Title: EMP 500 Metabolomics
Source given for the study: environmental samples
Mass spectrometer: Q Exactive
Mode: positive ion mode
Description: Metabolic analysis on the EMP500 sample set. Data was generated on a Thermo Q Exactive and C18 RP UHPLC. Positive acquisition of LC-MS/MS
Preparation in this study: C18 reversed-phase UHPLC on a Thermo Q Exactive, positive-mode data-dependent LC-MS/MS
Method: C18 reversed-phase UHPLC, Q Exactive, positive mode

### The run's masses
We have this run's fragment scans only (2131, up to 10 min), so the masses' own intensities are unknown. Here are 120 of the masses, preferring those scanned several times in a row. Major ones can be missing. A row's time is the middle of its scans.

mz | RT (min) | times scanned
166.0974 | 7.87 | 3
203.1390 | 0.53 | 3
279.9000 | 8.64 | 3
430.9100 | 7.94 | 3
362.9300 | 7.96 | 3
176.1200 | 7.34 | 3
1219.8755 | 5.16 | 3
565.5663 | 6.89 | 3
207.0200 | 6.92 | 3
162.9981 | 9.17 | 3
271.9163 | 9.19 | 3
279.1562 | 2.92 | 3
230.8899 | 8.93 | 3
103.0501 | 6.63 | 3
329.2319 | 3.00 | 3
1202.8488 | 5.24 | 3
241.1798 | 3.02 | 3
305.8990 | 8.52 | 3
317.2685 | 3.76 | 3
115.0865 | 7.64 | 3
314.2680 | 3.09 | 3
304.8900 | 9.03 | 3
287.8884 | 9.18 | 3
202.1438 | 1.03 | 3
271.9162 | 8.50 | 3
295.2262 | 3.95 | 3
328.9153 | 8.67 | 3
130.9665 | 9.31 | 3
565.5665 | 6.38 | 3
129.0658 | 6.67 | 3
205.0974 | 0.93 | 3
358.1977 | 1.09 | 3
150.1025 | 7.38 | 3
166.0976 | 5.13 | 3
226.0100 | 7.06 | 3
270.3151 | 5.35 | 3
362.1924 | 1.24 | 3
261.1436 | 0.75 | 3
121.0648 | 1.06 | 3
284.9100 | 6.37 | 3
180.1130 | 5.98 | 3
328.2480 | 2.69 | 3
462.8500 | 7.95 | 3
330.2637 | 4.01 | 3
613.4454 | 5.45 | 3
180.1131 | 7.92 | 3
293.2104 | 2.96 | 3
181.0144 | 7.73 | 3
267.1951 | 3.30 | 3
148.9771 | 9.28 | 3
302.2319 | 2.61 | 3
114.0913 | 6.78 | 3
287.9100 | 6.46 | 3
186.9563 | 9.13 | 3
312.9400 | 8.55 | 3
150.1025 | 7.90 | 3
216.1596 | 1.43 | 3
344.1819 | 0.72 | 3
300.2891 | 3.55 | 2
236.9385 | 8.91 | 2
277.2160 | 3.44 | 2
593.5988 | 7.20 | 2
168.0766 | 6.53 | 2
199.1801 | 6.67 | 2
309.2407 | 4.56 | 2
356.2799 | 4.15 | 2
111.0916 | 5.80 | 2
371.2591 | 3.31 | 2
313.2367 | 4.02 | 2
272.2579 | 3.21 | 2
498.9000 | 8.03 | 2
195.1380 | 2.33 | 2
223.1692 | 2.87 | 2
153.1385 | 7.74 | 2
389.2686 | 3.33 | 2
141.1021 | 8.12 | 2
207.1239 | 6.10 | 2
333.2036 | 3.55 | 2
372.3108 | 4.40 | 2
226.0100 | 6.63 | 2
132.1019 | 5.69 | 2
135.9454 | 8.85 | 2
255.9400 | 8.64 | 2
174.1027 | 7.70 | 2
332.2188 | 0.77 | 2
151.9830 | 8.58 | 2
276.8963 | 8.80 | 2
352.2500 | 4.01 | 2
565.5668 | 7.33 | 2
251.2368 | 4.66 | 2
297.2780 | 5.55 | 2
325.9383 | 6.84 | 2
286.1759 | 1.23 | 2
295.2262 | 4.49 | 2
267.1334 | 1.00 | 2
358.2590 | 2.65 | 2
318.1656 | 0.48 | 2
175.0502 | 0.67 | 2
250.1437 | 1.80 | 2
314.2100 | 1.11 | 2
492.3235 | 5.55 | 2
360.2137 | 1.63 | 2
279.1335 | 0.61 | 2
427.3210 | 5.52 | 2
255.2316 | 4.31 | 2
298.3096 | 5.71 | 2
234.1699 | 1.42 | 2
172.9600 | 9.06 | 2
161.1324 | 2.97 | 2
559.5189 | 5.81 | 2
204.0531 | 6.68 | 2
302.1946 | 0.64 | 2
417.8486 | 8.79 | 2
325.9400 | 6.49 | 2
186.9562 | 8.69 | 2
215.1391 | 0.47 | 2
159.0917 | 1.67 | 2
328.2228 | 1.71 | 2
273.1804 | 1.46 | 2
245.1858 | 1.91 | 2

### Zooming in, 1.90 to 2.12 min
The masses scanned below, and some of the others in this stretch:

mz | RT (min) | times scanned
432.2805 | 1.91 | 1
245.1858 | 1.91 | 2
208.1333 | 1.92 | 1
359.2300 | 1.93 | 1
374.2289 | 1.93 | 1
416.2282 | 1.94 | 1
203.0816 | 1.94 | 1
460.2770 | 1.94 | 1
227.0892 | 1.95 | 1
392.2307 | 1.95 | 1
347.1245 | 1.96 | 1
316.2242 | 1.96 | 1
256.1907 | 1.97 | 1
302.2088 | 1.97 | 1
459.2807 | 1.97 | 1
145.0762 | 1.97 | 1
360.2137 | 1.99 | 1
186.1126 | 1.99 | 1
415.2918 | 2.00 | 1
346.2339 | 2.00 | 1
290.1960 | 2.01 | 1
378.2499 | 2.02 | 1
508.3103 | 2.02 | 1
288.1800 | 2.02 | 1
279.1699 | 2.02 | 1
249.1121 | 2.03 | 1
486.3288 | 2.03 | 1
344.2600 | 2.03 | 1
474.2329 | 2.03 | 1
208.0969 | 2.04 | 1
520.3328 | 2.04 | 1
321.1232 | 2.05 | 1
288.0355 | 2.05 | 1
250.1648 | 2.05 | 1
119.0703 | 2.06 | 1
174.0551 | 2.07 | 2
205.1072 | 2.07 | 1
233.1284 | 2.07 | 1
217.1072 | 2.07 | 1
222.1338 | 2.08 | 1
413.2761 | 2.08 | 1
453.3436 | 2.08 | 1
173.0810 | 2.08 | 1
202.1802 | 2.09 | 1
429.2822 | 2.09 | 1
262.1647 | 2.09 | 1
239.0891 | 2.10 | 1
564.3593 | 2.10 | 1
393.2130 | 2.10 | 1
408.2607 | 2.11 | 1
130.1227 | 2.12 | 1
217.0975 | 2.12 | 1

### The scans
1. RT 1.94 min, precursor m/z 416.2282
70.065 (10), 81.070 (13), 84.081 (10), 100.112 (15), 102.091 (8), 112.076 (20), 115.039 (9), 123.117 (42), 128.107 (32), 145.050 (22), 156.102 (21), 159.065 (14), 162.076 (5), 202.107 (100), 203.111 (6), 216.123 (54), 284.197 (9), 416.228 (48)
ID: Ion C20H34NO8+, likely [M+H]+ of C20H33NO8; structure open.
Fragment ions:
70.065 C4H8N+
81.070 C6H9+
84.081 C5H10N+
100.112 C6H14N+
102.091 C5H12NO+
112.076 C6H10NO+
115.039 C5H7O3+
123.117 C9H15+
128.107 C7H14NO+
145.050 C6H9O4+
156.102 C8H14NO2+
159.065 C7H11O4+
162.076 C6H12NO4+
202.107 C9H16NO4+
216.123 C10H18NO4+
416.228 C20H34NO8+ precursor

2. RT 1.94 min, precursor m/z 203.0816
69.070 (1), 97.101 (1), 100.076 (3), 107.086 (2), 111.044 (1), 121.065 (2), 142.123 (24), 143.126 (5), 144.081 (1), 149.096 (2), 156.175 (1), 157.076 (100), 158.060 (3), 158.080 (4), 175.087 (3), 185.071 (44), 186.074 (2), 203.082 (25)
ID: Ion C11H11N2O2+, likely [M+H]+ of C11H10N2O2; structure open.
Fragment ions:
157.076 C10H9N2+ (loss of CH2O2)
185.071 C11H9N2O+ (loss of H2O)
203.082 C11H11N2O2+ precursor

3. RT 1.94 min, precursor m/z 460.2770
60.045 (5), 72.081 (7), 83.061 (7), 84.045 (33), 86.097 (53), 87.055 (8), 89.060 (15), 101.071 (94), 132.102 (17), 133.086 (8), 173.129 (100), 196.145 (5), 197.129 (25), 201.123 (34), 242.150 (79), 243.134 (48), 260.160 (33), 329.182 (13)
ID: Ion C20H38N5O7+, likely [M+H]+ of C20H37N5O7; structure open.
Fragment ions:
60.045 C2H6NO+
72.081 C4H10N+
83.061 C4H7N2+
84.045 C4H6NO+
86.097 C5H12N+
87.055 C3H7N2O+
89.060 C4H9O2+
101.071 C4H9N2O+
132.102 C6H14NO2+
133.086 C6H13O3+
173.129 C8H17N2O2+
196.145 C10H18N3O+
197.129 C10H17N2O2+
201.123 C9H17N2O3+
242.150 C11H20N3O3+
243.134 C11H19N2O4+
260.160 C11H22N3O4+
329.182 C14H25N4O5+ (loss of C6H13NO2)

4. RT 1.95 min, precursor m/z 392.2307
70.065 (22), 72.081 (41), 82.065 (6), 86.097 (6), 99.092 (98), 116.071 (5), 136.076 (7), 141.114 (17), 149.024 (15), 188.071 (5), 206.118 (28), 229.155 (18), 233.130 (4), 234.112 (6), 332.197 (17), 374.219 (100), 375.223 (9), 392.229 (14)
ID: Ion C19H30N5O4+, likely [M+H]+ of C19H29N5O4; structure open. Class: Carboxylic acids and derivatives.
Fragment ions:
70.065 C4H8N+
72.081 C4H10N+
82.065 C5H8N+
86.097 C5H12N+
99.092 C5H11N2+
116.071 C5H10NO2+
136.076 C8H10NO+
141.114 C6H13N4+
149.024 C8H5O3+
188.071 C11H10NO2+
206.118 C12H16NO2+ (loss of C7H14N4O2)
229.155 C11H21N2O3+ (loss of C8H9N3O)
234.112 C13H16NO3+ (loss of C6H14N4O)
332.197 C18H26N3O3+ (loss of CH4N2O)
374.219 C19H28N5O3+ (loss of H2O)
392.229 C19H30N5O4+ precursor

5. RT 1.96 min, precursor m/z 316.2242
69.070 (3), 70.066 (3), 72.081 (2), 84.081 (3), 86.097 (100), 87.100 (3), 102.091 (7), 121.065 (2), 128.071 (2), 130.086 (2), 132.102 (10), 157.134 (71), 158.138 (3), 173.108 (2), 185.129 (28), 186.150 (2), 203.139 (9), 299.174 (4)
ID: Ion C15H30N3O4+, likely [M+H]+ of C15H29N3O4; structure open.
Fragment ions:
86.097 C5H12N+
102.091 C5H12NO+
132.102 C6H14NO2+ (loss of C9H16N2O2)
157.134 C8H17N2O+ (loss of C7H13NO3)
185.129 C9H17N2O2+ (loss of C6H13NO2)
203.139 C9H19N2O3+ (loss of C6H11NO)
Ranked candidates for C15H29N3O4 [M+H]+:
Ala-Ile-Ile, CCC(C)C(NC(=O)C(NC(=O)C(C)N)C(C)CC)C(=O)O 8%
Ala-Ile-Leu, CCC(C)C(NC(=O)C(C)N)C(=O)NC(CC(C)C)C(=O)O 6%
Ala-Leu-Ile, CCC(C)C(NC(=O)C(CC(C)C)NC(=O)C(C)N)C(=O)O 5%
Ala-Leu-Leu, CC(C)CC(NC(=O)C(CC(C)C)NC(=O)C(C)N)C(=O)O 3%
not listed 78%

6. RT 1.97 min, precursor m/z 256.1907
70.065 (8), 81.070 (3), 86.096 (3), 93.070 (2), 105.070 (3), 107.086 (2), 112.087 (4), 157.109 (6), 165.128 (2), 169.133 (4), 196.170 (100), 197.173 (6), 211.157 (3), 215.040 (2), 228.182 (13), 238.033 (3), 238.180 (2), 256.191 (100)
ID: Ion C14H26NO3+, likely [M+H]+ of C14H25NO3; structure open.
Fragment ions:
70.065 C4H8N+ (loss of C10H18O3)
196.170 C12H22NO+ (loss of C2H4O2)
256.191 C14H26NO3+ precursor

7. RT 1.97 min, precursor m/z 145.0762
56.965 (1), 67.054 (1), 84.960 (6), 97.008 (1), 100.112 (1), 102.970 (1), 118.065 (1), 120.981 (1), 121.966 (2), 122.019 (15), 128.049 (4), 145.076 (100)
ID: Precursor loses NH3 to 128.049. Fragments with one fitting formula: 128.049 C9H6N+, 118.065 C8H8N+.

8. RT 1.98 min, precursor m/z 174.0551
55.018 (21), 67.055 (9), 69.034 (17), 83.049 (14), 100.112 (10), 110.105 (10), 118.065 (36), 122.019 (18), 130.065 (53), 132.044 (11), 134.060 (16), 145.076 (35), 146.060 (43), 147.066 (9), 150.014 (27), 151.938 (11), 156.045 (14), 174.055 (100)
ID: Ion C10H8NO2+, likely [M+H]+ of C10H7NO2; structure open.

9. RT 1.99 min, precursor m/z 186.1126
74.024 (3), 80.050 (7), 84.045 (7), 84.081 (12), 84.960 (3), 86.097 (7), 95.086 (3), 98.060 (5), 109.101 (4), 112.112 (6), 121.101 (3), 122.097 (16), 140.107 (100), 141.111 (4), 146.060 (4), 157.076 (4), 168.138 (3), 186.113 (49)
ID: The ion is C9H16NO3+. Class: Carboxylic acids and derivatives.
Fragment ions:
80.050 C5H6N+ (loss of C4H10O3)
84.045 C4H6NO+ (loss of C5H10O2)
84.081 C5H10N+ (loss of C4H6O3)
86.097 C5H12N+ (loss of C4H4O3)
98.060 C5H8NO+ (loss of C4H8O2)
109.101 C8H13+ (loss of CH3NO3)
112.112 C7H14N+ (loss of C2H2O3)
122.097 C8H12N+ (loss of CH2O2 + H2O)
140.107 C8H14NO+ (loss of CH2O2)
186.113 C9H16NO3+ precursor

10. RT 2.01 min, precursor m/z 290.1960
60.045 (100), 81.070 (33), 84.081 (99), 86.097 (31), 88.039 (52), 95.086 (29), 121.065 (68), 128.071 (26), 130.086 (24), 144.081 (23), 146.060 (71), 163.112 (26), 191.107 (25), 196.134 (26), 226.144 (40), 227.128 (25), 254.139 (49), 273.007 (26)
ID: Best ion formula, uncertain: C14H28NO5+.
Fragment ions:
60.045 C2H6NO+
81.070 C6H9+
84.081 C5H10N+
86.097 C5H12N+
88.039 C3H6NO2+
95.086 C7H11+ (loss of C7H17NO5)
121.065 C8H9O+
128.071 C6H10NO2+ (loss of C8H18O3)
130.086 C6H12NO2+ (loss of C8H16O3)
144.081 C10H10N+
146.060 C9H8NO+
163.112 C11H15O+
191.107 C12H15O2+
196.134 C11H18NO2+
226.144 C12H20NO3+
227.128 C12H19O4+

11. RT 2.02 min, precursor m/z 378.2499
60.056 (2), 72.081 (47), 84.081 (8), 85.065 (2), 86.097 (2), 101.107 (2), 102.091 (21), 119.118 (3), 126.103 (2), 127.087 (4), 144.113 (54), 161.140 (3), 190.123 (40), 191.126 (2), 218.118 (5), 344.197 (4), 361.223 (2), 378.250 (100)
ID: Ion C19H32N5O3+, likely [M+H]+ of C19H31N5O3; structure open. Class: Carboxylic acids and derivatives.
Fragment ions:
72.081 C4H10N+
84.081 C5H10N+
101.107 C5H13N2+
102.091 C5H12NO+
119.118 C5H15N2O+
126.103 C6H12N3+
127.087 C6H11N2O+
144.113 C6H14N3O+
161.140 C6H17N4O+
190.123 C12H16NO+ (loss of C7H16N4O2)
218.118 C13H16NO2+ (loss of C6H16N4O)
378.250 C19H32N5O3+ precursor

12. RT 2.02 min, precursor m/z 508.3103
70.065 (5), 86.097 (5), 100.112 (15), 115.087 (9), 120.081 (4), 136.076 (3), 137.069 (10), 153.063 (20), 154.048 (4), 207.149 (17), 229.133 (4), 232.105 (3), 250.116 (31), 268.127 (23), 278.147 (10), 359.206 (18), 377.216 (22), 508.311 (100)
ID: Ion C23H43N5NaO6+, likely [M+Na]+ of C23H43N5O6; structure open. This ion alone may not settle the call.
Fragment ions:
70.065 C4H8N+
86.097 C5H12N+
100.112 C6H14N+
115.087 C5H11N2O+
120.081 C8H10N+
136.076 C8H10NO+
137.069 C5H10N2NaO+
153.063 C5H10N2NaO2+
154.048 C5H9NNaO3+
207.149 C12H19N2O+
229.133 C14H17N2O+
250.116 C10H17N3NaO3+
268.127 C10H19N3NaO4+
359.206 C17H28N4NaO3+ (loss of C6H15NO3)
377.216 C17H30N4NaO4+ (loss of C6H13NO2)
508.311 C23H43N5NaO6+ precursor

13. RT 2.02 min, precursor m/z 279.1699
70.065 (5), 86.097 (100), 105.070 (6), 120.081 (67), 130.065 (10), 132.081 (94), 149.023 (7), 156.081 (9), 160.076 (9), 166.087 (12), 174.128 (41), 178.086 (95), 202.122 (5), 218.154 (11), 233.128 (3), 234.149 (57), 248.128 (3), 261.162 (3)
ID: Ion C15H23N2O3+, likely [M+H]+ of C15H22N2O3; structure open.
Fragment ions:
70.065 C4H8N+
86.097 C5H12N+ (loss of C10H11NO3)
105.070 C8H9+ (loss of C7H14N2O3)
120.081 C8H10N+ (loss of C7H13NO3)
130.065 C9H8N+ (loss of C6H15NO3)
132.081 C9H10N+ (loss of C6H13NO3)
149.023 C8H5O3+ (loss of C7H18N2)
160.076 C10H10NO+ (loss of C5H13NO2)
166.087 C9H12NO2+ (loss of C6H11NO)
174.128 C12H16N+ (loss of C3H7NO3)
178.086 C10H12NO2+ (loss of C5H11NO)
202.122 C13H16NO+ (loss of C2H7NO2)
218.154 C14H20NO+ (loss of CH3NO2)
234.149 C14H20NO2+ (loss of CH3NO)

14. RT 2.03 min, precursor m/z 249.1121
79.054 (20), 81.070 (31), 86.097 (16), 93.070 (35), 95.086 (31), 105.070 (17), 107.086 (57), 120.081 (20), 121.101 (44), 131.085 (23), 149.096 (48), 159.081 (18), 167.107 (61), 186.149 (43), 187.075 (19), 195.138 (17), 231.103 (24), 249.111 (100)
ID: Level 4: C14H17O4+.
Fragment ions:
79.054 C6H7+ (loss of C8H10O4)
81.070 C6H9+ (loss of C8H8O4)
93.070 C7H9+ (loss of C7H8O4)
95.086 C7H11+ (loss of C7H6O4)
105.070 C8H9+ (loss of C6H8O4)
107.086 C8H11+ (loss of C6H6O4)
121.101 C9H13+ (loss of C5H4O4)
131.085 C10H11+ (loss of C4H6O4)
149.096 C10H13O+ (loss of C4H4O3)
159.081 C11H11O+ (loss of C3H6O3)
167.107 C10H15O2+ (loss of C4H2O2)
187.075 C12H11O2+ (loss of C2H6O2)
249.111 C14H17O4+ precursor

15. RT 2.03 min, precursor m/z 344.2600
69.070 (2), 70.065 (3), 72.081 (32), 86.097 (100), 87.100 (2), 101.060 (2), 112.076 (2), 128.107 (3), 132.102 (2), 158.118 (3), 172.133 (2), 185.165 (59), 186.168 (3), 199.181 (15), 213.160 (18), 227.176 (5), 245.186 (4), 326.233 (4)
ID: Fragments with one fitting formula: 86.097 C5H12N+, 72.081 C4H10N+.

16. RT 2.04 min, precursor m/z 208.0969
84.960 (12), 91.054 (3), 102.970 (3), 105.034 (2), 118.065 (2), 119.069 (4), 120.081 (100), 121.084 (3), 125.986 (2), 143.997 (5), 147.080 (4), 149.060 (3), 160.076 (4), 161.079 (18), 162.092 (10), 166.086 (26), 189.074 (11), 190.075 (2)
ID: Tentative: N-acetylphenylalanine (C11H13NO3, [M+H]+), CC(=O)NC(Cc1ccccc1)C(=O)O, or a close isomer. (Organic acids and derivatives > Carboxylic acids and derivatives).
Fragment ions:
120.081 C8H10N+ (loss of C3H4O3)
149.060 C9H9O2+ (loss of C2H5NO)
162.092 C10H12NO+ (loss of CH2O2)
166.086 C9H12NO2+ (loss of C2H2O)

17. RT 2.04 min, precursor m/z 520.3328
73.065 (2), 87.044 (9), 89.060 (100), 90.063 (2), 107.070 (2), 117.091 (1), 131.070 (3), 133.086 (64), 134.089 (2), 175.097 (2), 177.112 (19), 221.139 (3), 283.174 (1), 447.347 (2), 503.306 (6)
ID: Level 2: undecaethylene glycol | C22H46O12 | [M+NH4]+ | C(COCCOCCOCCOCCOCCOCCOCCO)OCCOCCOCCO. (Organooxygen compounds).
Fragment ions:
73.065 C4H9O+
87.044 C4H7O2+
89.060 C4H9O2+
131.070 C6H11O3+
133.086 C6H13O3+
175.097 C8H15O4+
177.112 C8H17O4+
221.139 C10H21O5+
503.306 C22H47O12+ (loss of NH3)

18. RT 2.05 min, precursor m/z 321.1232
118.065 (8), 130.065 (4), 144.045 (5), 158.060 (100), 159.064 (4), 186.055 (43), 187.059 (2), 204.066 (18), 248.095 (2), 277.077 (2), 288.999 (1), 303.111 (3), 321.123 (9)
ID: Ion C19H17N2O3+, likely [M+H]+ of C19H16N2O3; structure open.
Fragment ions:
118.065 C8H8N+
144.045 C9H6NO+ (loss of C10H11NO2)
158.060 C10H8NO+ (loss of C9H9NO2)
186.055 C11H8NO2+ (loss of C8H9NO)
204.066 C11H10NO3+ (loss of C8H7N)
321.123 C19H17N2O3+ precursor

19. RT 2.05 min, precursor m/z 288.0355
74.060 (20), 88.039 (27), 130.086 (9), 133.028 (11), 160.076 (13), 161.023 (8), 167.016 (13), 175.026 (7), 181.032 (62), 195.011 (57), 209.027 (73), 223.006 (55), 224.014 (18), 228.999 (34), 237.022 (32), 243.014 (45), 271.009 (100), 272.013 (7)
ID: The ion is C11H14NO4S2+.
Fragment ions:
133.028 C8H5O2+ (loss of C3H9NO2S2)
160.076 C10H10NO+ (loss of CH4O3S2)
161.023 C9H5O3+
167.016 C8H7O2S+ (loss of C3H7NO2S)
181.032 C9H9O2S+ (loss of C2H5NO2S)
195.011 C9H7O3S+ (loss of C2H7NOS)
209.027 C10H9O3S+ (loss of CH5NOS)
223.006 C10H7O4S+
224.014 C10H8O4S+•
228.999 C9H9O3S2+ (loss of C2H5NO)
237.022 C11H9O4S+
243.014 C10H11O3S2+ (loss of CH3NO)
271.009 C11H11O4S2+ (loss of NH3)

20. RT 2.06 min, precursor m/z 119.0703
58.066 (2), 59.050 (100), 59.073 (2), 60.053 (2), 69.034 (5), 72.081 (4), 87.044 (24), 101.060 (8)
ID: The ion is C5H11O3+.
Fragment ions:
59.050 C3H7O+ (loss of C2H4O2)
69.034 C4H5O+
87.044 C4H7O2+ (loss of CH4O)
101.060 C5H9O2+ (loss of H2O)

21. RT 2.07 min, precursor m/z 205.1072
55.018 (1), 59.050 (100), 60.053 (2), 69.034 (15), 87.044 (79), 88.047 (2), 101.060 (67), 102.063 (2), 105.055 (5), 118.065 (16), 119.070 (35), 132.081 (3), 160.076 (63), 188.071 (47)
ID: Ion C9H17O5+, likely [M+H]+ of C9H16O5; structure open.
Fragment ions:
59.050 C3H7O+ (loss of C6H10O4)
69.034 C4H5O+ (loss of C5H12O4)
87.044 C4H7O2+ (loss of C5H10O3)
101.060 C5H9O2+ (loss of C4H8O3)
105.055 C4H9O3+ (loss of C5H8O2)
119.070 C5H11O3+ (loss of C4H6O2)
Ranked candidates for C9H16O5 [M+H]+:
[(2R)-4-methoxy-4-oxobutan-2-yl] (3R)-3-hydroxybutanoate, COC(=O)CC(C)OC(=O)CC(C)O (in silico) 11%
not listed 89%

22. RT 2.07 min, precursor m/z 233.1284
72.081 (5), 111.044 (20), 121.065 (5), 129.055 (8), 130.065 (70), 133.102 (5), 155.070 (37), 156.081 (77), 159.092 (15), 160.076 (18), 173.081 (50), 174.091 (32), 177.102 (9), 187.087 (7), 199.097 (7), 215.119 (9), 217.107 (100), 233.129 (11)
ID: Best ion formula, uncertain: C13H17N2O2+.
Fragment ions:
72.081 C4H10N+ (loss of C9H7NO2)
111.044 C6H7O2+ (loss of C7H10N2)
121.065 C8H9O+ (loss of C5H8N2O)
130.065 C9H8N+ (loss of C4H9NO2)
133.102 C10H13+ (loss of C3H4N2O2)
156.081 C11H10N+ (loss of C2H7NO2)
159.092 C10H11N2+ (loss of C3H6O2)
160.076 C10H10NO+ (loss of C3H7NO)
174.091 C11H12NO+ (loss of C2H5NO)
177.102 C10H13N2O+ (loss of C3H4O)
187.087 C11H11N2O+ (loss of C2H6O)
215.119 C13H15N2O+ (loss of H2O)
233.129 C13H17N2O2+ precursor
Ranked candidates for C13H16N2O2 [M+H]+:
N-acetyl-l-tryptophanol, CC(=O)NC(CO)Cc1c[nH]c2ccccc12 26%
not listed 74%

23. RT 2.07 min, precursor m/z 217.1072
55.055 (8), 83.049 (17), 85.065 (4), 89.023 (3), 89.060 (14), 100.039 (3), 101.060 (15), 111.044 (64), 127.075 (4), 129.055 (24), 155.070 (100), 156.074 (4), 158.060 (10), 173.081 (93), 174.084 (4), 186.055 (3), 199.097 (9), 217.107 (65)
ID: The ion is C10H17O5+.
Fragment ions:
55.055 C4H7+ (loss of C6H10O5)
83.049 C5H7O+ (loss of C5H10O4)
89.060 C4H9O2+ (loss of C6H8O3)
101.060 C5H9O2+ (loss of C5H8O3)
111.044 C6H7O2+ (loss of C4H10O3)
127.075 C7H11O2+ (loss of C3H6O3)
129.055 C6H9O3+ (loss of C4H8O2)
155.070 C8H11O3+ (loss of C2H6O2)
173.081 C8H13O4+ (loss of C2H4O)
199.097 C10H15O4+ (loss of H2O)
217.107 C10H17O5+ precursor

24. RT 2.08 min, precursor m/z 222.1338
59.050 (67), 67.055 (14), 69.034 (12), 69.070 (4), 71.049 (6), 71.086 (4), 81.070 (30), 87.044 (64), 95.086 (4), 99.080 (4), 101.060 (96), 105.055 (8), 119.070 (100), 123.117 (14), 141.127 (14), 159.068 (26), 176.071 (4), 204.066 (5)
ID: Elutes with scan 21, and together they fit one molecule, C9H16O5, as [M+H]+ there and [M+NH4]+ here. That would make the ion C9H20NO5+.
Fragment ions:
59.050 C3H7O+ (loss of C6H13NO4)
67.055 C5H7+
69.034 C4H5O+
69.070 C5H9+ (loss of C4H11NO5)
71.049 C4H7O+ (loss of C5H13NO4)
81.070 C6H9+
87.044 C4H7O2+ (loss of C5H13NO3)
95.086 C7H11+
101.060 C5H9O2+ (loss of C4H11NO3)
105.055 C4H9O3+ (loss of C5H11NO2)
119.070 C5H11O3+ (loss of C4H9NO2)
Ranked candidates for C9H16O5 [M+NH4]+:
[(2R)-4-methoxy-4-oxobutan-2-yl] (3R)-3-hydroxybutanoate, COC(=O)CC(C)OC(=O)CC(C)O (in silico) 15%
not listed 85%

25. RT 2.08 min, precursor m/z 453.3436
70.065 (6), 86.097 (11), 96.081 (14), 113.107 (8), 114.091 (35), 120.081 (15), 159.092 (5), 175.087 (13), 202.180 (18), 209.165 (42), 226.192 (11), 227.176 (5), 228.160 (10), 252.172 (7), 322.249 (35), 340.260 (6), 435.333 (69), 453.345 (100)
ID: The ion is C24H45N4O4+. Class: Lactams.
Fragment ions:
70.065 C4H8N+
86.097 C5H12N+
96.081 C6H10N+
113.107 C6H13N2+
114.091 C6H12NO+
120.081 C8H10N+
159.092 C10H11N2+
175.087 C10H11N2O+
202.180 C11H24NO2+
209.165 C12H21N2O+
226.192 C12H24N3O+
227.176 C12H23N2O2+
228.160 C12H22NO3+
252.172 C13H22N3O2+
322.249 C18H32N3O2+ (loss of C6H13NO2)
340.260 C18H34N3O3+ (loss of C6H11NO)
435.333 C24H43N4O3+ (loss of H2O)
453.345 C24H45N4O4+ precursor

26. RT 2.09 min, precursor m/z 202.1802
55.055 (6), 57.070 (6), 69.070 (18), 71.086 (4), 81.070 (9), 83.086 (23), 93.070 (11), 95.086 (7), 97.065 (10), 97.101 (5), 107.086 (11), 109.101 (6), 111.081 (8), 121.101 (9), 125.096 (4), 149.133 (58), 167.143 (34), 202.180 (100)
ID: The ion is C11H24NO2+.
Fragment ions:
55.055 C4H7+ (loss of C7H17NO2)
57.070 C4H9+ (loss of C7H15NO2)
69.070 C5H9+ (loss of C6H15NO2)
71.086 C5H11+ (loss of C6H13NO2)
81.070 C6H9+
83.086 C6H11+ (loss of C5H13NO2)
93.070 C7H9+
95.086 C7H11+
97.065 C6H9O+
97.101 C7H13+ (loss of C4H11NO2)
107.086 C8H11+
109.101 C8H13+
111.081 C7H11O+
121.101 C9H13+
125.096 C8H13O+
149.133 C11H17+ (loss of 2 H2O + NH3)
167.143 C11H19O+ (loss of H2O + NH3)
202.180 C11H24NO2+ precursor

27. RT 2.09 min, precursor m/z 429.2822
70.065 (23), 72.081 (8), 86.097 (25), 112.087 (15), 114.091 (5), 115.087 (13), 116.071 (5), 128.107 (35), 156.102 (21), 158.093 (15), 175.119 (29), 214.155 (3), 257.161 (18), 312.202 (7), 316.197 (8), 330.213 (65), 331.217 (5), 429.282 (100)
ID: Ion C19H37N6O5+, likely [M+H]+ of C19H36N6O5; structure open.
Fragment ions:
70.065 C4H8N+
72.081 C4H10N+
86.097 C5H12N+
112.087 C5H10N3+
114.091 C6H12NO+
115.087 C5H11N2O+
116.071 C5H10NO2+
128.107 C7H14NO+
156.102 C8H14NO2+
158.093 C6H12N3O2+
175.119 C6H15N4O2+
214.155 C10H20N3O2+
257.161 C11H21N4O3+ (loss of C8H16N2O2)
312.202 C14H26N5O3+ (loss of C5H11NO2)
316.197 C13H26N5O4+ (loss of C6H11NO)
330.213 C14H28N5O4+ (loss of C5H9NO)
429.282 C19H37N6O5+ precursor

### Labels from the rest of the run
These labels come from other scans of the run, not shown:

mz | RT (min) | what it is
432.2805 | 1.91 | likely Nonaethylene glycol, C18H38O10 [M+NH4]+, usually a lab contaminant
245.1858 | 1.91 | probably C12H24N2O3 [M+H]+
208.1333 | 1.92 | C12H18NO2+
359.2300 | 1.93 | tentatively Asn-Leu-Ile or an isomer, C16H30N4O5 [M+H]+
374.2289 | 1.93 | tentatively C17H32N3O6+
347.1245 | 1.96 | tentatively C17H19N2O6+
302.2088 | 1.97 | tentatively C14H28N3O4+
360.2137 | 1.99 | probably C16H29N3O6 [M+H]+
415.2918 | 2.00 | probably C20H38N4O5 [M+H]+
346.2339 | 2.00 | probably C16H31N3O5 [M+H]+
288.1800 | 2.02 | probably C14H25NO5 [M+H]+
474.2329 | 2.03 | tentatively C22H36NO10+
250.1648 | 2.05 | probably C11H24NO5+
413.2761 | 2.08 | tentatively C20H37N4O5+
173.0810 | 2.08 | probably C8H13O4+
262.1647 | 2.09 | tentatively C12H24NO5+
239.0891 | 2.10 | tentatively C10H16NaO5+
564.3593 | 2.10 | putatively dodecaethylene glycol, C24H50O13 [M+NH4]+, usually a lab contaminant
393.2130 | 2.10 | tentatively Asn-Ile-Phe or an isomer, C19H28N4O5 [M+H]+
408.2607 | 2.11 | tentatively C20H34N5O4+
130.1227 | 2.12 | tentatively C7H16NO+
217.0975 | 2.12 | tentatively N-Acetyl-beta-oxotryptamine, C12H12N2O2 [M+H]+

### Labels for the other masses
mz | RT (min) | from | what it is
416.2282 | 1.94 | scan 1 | probably C20H33NO8 [M+H]+
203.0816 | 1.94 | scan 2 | probably C11H10N2O2 [M+H]+
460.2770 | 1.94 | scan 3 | probably C20H37N5O7 [M+H]+
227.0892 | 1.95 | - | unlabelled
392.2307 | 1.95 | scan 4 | probably C19H29N5O4 [M+H]+
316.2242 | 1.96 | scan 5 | probably C15H29N3O4 [M+H]+
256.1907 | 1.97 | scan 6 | probably C14H25NO3 [M+H]+
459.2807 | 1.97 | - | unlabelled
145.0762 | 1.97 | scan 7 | unlabelled
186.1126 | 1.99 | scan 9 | C9H16NO3+
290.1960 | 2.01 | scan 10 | tentatively C14H28NO5+
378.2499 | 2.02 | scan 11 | probably C19H31N5O3 [M+H]+
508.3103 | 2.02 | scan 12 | probably C23H43N5O6 [M+Na]+
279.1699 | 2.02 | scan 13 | probably C15H22N2O3 [M+H]+
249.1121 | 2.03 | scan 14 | C14H17O4+
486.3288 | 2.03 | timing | probably [M+H]+ of the molecule that gives 508.3103 (C23H43N5O6)
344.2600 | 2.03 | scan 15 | unlabelled
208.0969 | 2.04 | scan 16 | tentatively N-acetylphenylalanine or an isomer, C11H13NO3 [M+H]+
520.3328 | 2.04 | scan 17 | putatively undecaethylene glycol, C22H46O12 [M+NH4]+, usually a lab contaminant
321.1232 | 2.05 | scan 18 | probably C19H16N2O3 [M+H]+
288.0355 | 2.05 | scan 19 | C11H14NO4S2+
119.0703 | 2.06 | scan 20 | C5H11O3+
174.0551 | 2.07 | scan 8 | probably C10H7NO2 [M+H]+
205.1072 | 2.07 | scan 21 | probably C9H16O5 [M+H]+
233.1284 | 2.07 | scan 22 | tentatively C13H17N2O2+
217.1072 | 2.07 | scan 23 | C10H17O5+
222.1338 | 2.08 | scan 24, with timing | probably [M+NH4]+ of the molecule that gives 205.1072 (C9H16O5)
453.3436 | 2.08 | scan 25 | C24H45N4O4+
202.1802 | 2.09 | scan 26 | C11H24NO2+
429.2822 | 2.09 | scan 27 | probably C19H36N6O5 [M+H]+

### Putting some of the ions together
- At 2.02 min, 2 masses probably come from one molecule, C23H43N5O6: 508.3103 [M+Na]+ and 486.3288 [M+H]+.
- At 2.07 min, 2 masses probably come from one molecule, C9H16O5: 205.1072 [M+H]+ and 222.1338 [M+NH4]+.